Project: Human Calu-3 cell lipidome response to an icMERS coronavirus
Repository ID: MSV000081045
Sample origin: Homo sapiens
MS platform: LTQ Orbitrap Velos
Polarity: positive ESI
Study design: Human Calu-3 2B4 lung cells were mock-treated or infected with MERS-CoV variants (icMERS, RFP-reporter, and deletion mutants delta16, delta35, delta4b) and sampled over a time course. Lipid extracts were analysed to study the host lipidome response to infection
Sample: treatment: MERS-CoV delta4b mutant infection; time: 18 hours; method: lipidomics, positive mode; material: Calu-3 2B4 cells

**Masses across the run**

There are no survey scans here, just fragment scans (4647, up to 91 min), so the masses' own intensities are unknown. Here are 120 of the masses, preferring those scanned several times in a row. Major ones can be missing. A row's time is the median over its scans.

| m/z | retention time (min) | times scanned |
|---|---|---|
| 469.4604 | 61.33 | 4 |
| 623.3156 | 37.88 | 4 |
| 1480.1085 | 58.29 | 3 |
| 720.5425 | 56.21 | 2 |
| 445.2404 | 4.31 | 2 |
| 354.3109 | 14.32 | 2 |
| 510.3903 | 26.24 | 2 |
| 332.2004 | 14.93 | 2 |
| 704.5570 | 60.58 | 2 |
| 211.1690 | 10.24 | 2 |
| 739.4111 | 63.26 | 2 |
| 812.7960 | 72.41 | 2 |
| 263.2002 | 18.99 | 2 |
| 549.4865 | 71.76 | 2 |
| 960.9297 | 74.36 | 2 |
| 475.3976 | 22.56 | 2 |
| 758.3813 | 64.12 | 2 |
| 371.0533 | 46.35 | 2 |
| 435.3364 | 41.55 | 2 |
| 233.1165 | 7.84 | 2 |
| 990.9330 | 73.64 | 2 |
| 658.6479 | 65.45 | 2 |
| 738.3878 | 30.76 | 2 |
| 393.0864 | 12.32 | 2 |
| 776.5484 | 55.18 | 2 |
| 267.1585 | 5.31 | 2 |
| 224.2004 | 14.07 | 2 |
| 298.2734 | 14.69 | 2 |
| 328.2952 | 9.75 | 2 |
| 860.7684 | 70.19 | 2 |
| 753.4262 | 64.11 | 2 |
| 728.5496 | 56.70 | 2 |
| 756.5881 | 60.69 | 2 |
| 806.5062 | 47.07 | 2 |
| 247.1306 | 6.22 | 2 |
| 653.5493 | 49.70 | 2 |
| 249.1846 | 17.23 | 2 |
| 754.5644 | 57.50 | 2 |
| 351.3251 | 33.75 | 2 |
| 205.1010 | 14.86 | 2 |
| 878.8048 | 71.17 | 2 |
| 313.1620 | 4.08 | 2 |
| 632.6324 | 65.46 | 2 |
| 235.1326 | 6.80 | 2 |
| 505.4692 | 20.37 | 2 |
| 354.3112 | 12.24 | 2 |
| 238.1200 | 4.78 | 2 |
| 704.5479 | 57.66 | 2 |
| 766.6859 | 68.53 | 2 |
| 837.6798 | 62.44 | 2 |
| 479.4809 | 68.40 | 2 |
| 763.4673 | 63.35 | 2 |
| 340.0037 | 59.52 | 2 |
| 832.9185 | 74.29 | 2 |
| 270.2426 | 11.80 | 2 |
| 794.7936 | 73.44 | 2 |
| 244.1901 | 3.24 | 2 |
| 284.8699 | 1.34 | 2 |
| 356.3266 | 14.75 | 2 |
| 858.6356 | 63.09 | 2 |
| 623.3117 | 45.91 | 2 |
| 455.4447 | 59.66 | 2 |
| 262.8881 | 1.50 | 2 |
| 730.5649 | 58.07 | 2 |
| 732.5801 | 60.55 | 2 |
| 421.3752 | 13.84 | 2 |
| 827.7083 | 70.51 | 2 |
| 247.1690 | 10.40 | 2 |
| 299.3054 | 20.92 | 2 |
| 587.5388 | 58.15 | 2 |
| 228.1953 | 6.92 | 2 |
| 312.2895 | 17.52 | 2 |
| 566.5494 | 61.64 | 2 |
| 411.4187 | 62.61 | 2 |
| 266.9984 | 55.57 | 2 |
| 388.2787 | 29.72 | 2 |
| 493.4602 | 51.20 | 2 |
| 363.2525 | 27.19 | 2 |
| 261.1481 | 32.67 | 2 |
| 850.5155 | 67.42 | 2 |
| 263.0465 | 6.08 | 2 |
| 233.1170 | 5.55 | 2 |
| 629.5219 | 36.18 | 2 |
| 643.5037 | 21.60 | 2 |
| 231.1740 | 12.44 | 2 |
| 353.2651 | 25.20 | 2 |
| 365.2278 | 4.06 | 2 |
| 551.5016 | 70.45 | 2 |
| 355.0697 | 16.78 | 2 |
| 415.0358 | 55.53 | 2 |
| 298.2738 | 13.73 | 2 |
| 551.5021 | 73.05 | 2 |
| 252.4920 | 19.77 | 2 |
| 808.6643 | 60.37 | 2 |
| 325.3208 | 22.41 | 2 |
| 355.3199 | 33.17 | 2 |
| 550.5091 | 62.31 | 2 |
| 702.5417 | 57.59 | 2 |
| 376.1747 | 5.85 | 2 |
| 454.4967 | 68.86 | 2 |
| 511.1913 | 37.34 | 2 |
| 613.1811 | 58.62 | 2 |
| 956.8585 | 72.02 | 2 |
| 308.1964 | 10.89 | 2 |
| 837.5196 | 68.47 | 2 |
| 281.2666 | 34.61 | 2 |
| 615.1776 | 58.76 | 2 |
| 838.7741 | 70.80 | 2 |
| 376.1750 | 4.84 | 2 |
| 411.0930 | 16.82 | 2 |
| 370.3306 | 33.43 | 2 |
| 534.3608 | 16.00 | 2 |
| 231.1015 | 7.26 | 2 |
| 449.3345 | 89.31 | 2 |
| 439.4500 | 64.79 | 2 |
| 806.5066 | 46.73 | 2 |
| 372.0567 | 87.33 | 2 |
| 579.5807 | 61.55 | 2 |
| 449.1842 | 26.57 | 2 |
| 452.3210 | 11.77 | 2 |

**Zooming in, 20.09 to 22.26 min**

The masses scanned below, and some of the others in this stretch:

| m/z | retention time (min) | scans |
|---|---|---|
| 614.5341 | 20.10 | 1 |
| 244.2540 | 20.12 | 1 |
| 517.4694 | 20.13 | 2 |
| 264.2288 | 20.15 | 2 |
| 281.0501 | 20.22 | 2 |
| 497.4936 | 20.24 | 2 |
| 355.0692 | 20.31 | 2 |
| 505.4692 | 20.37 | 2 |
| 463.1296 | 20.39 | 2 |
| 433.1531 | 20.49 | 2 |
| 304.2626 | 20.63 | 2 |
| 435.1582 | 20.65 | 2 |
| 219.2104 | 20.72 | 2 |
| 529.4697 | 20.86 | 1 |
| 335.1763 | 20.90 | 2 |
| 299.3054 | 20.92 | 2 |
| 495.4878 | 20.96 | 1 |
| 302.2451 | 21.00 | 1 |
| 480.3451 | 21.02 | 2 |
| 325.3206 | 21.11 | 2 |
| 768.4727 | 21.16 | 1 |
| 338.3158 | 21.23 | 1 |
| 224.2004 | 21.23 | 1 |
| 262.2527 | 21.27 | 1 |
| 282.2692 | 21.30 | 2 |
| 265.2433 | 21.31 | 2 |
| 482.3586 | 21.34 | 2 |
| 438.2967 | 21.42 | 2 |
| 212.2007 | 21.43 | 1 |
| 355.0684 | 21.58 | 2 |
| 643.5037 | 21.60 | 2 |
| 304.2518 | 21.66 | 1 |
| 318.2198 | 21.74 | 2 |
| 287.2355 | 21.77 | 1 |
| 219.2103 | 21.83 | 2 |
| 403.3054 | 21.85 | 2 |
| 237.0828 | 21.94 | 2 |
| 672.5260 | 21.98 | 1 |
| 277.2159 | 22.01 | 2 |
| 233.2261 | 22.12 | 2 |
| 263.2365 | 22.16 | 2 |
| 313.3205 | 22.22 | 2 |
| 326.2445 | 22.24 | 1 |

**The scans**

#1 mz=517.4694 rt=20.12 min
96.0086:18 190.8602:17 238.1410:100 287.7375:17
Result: Tentative composition C31H62N2NaO2+. This ion alone may not settle the call.

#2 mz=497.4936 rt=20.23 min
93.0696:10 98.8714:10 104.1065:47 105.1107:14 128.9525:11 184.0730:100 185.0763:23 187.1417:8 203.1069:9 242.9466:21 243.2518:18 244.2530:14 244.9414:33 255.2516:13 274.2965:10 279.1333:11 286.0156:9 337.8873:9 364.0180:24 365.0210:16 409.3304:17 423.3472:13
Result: Fragments with one fitting formula: 104.1065 C5H14NO+, 93.0696 C7H9+. Possible markers: 104.1065 (choline).

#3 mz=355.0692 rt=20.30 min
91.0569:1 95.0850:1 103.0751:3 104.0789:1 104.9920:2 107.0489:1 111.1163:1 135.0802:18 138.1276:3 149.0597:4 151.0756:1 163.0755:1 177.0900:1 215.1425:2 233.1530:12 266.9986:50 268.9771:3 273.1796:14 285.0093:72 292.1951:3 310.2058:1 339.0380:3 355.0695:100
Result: Likely siloxane background ion. (p = 0.95)

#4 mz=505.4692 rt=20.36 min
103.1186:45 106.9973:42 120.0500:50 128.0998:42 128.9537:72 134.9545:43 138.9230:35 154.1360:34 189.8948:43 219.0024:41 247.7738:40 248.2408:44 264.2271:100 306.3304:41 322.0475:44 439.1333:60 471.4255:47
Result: Tentative composition C30H62N2NaO2+. This ion alone may not settle the call.

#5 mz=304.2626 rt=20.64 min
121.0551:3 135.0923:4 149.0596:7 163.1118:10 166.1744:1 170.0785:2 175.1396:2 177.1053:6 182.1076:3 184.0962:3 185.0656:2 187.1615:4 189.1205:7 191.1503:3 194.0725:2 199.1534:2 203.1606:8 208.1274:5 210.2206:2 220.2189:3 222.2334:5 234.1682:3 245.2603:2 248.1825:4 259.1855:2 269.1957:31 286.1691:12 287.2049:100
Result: Ion formula C20H34NO+; adduct and structure open. This scan alone may not settle the call. Some main peaks are unassigned, so the spectrum may be mixed.

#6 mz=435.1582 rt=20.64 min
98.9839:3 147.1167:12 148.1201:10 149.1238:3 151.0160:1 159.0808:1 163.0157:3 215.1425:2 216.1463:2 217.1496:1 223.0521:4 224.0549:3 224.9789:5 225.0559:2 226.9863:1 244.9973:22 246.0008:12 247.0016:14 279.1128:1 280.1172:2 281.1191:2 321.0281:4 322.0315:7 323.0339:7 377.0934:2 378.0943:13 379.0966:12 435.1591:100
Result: Neutral losses: C4H8 to 379.0966. Fragments with one fitting formula: 147.1167 C11H15+.

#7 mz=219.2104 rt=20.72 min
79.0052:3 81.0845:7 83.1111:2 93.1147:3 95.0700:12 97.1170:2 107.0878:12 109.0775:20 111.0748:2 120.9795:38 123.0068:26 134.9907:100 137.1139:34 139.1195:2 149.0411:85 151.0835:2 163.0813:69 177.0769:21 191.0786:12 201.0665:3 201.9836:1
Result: Ion formula C16H27+; adduct and structure open. This scan alone may not settle the call. Some main peaks are unassigned, so the spectrum may be mixed.

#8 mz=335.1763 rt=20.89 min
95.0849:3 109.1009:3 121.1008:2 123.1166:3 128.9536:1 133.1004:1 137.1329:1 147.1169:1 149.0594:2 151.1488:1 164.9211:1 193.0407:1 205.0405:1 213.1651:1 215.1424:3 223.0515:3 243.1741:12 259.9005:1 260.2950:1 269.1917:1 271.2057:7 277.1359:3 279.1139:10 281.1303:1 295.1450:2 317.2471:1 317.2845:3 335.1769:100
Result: Neutral losses: C4H8 to 279.1139. Fragments with one fitting formula: 137.1329 C10H17+, 123.1166 C9H15+, 121.1008 C9H13+, 109.1009 C8H13+, 95.0849 C7H11+. Ranked ion formulas (unconfirmed): C20H28ClO2+ 0.32.

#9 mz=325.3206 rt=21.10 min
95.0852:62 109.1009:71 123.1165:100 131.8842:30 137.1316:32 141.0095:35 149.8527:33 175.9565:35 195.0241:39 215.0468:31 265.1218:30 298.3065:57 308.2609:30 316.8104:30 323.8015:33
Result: Ion formula C20H41N2O+; adduct and structure open. This scan alone may not settle the call.

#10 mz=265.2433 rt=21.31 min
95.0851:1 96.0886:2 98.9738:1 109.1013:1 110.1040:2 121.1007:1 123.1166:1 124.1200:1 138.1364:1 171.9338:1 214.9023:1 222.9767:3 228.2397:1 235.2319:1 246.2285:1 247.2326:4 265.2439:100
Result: Neutral losses: H2O to 247.2326, CH2O to 235.2319.

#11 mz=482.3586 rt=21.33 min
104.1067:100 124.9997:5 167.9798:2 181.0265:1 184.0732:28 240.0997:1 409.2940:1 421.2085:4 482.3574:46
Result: Likely the lipid LPC O-16:0 (C24H52NO6P, [M+H]+). (p = 0.83)

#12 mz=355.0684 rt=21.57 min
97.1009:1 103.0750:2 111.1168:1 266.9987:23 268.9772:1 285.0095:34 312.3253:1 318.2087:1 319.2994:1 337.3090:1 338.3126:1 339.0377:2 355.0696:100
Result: Likely siloxane background ion. (p = 0.95)

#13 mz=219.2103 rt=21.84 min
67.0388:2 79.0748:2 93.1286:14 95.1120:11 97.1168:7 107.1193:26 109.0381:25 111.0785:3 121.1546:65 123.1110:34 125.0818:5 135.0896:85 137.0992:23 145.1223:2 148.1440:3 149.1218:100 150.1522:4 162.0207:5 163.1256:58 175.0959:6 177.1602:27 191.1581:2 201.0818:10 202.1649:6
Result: Ion formula C16H27+; adduct and structure open. This scan alone may not settle the call. Some main peaks are unassigned, so the spectrum may be mixed.

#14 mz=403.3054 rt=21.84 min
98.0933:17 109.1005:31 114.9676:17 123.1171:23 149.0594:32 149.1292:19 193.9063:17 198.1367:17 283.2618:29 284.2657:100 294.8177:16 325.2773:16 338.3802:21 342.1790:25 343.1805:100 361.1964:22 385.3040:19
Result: Tentative composition C22H43O6+. This scan alone may not settle the call.

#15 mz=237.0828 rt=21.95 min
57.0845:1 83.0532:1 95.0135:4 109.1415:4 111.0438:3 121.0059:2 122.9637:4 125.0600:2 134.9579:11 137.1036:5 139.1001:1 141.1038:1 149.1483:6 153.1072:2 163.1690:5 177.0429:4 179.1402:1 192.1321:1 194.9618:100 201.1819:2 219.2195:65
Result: Likely inorganic or metal-containing ion. This scan alone may not settle the call. (p = 0.91)

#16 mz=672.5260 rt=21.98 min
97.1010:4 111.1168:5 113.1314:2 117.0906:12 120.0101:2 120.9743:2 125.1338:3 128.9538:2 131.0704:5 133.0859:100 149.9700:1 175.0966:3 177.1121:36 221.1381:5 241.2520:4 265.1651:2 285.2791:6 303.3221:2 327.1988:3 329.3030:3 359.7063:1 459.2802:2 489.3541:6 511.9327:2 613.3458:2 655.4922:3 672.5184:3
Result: C34H74NO11+; most likely C34H70O11 as [M+NH4]+. No structure assigned. (p = 0.93). Class: Organooxygen compounds.
Chance of each structure for C34H70O11 [M+NH4]+:
- 49% CCCCCCCCCCCCCCOCCOCCOCCOCCOCCOCCOCCOCCOCCOCCO
- 51% none of these

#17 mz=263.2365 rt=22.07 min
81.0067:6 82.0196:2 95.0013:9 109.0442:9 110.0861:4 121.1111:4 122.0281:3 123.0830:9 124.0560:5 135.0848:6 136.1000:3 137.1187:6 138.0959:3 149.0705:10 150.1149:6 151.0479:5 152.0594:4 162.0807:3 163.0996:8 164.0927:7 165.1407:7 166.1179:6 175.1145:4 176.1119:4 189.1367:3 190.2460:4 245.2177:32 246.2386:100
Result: Ion formula C18H31O+; adduct and structure open. This scan alone may not settle the call. Some main peaks are unassigned, so the spectrum may be mixed.

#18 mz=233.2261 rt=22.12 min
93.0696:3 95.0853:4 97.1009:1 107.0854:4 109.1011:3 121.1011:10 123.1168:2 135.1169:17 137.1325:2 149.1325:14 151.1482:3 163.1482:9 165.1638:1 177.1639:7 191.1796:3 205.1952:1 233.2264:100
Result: Ion formula C17H29+; adduct and structure open. (p = 1.00)

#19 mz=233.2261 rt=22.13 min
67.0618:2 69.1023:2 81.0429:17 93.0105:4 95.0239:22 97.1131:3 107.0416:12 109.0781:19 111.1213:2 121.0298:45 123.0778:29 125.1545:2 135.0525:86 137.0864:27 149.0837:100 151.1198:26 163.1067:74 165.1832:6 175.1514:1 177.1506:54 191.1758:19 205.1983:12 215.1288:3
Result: Ion formula C17H29+; adduct and structure open. This scan alone may not settle the call. Some main peaks are unassigned, so the spectrum may be mixed.

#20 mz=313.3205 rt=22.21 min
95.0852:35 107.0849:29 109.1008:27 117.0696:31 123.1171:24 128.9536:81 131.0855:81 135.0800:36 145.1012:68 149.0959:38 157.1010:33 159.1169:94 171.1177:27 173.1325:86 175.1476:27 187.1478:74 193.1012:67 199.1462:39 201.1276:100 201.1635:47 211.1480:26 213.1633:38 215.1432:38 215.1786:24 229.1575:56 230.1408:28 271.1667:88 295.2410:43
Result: Tentative composition C19H41N2O+. This scan alone may not settle the call.

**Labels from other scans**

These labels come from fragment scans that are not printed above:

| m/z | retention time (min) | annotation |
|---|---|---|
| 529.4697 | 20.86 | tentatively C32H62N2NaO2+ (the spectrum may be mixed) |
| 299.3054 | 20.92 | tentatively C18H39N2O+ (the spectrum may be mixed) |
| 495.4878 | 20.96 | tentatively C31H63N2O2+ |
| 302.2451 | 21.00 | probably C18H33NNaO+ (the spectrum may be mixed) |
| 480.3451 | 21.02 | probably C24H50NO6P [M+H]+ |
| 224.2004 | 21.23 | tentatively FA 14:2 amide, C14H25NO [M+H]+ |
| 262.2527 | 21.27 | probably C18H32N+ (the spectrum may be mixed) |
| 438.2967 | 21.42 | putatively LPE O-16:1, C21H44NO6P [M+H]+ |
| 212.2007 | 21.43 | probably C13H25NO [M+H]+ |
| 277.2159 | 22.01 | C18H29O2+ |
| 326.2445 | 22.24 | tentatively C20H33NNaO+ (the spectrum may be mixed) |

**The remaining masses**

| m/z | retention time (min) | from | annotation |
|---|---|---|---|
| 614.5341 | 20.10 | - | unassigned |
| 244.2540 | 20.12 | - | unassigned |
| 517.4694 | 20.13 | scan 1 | tentatively C31H62N2NaO2+ |
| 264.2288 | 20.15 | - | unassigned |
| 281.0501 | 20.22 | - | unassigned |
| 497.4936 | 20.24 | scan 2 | unassigned |
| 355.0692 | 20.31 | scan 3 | probably a siloxane background ion |
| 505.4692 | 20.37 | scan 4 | tentatively C30H62N2NaO2+ |
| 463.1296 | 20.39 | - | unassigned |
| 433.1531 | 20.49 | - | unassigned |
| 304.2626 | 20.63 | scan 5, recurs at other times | probably C20H34NO+ (the spectrum may be mixed) (perhaps background, or a peak's tail) |
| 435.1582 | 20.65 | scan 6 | unassigned |
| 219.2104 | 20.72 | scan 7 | probably C16H27+ (the spectrum may be mixed) |
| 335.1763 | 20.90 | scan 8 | unassigned |
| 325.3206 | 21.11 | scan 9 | probably C20H41N2O+ |
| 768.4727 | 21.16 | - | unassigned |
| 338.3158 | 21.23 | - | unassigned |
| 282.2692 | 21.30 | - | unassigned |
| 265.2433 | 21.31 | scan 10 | unassigned |
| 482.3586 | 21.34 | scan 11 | likely LPC O-16:0, C24H52NO6P [M+H]+ |
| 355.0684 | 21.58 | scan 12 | probably a siloxane background ion |
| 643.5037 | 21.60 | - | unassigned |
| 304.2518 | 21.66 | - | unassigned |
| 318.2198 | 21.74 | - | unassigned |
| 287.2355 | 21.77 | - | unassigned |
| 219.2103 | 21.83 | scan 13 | probably C16H27+ (the spectrum may be mixed) |
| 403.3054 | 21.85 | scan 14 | tentatively C22H43O6+ |
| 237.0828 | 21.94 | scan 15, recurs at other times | probably an inorganic or metal-containing ion (perhaps background, or a peak's tail) |
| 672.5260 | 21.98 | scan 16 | probably C34H70O11 [M+NH4]+ |
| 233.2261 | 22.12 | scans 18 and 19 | C17H29+ |
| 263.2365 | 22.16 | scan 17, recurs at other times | probably C18H31O+ (the spectrum may be mixed) (perhaps background, or a peak's tail) |
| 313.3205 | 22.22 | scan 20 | tentatively C19H41N2O+ |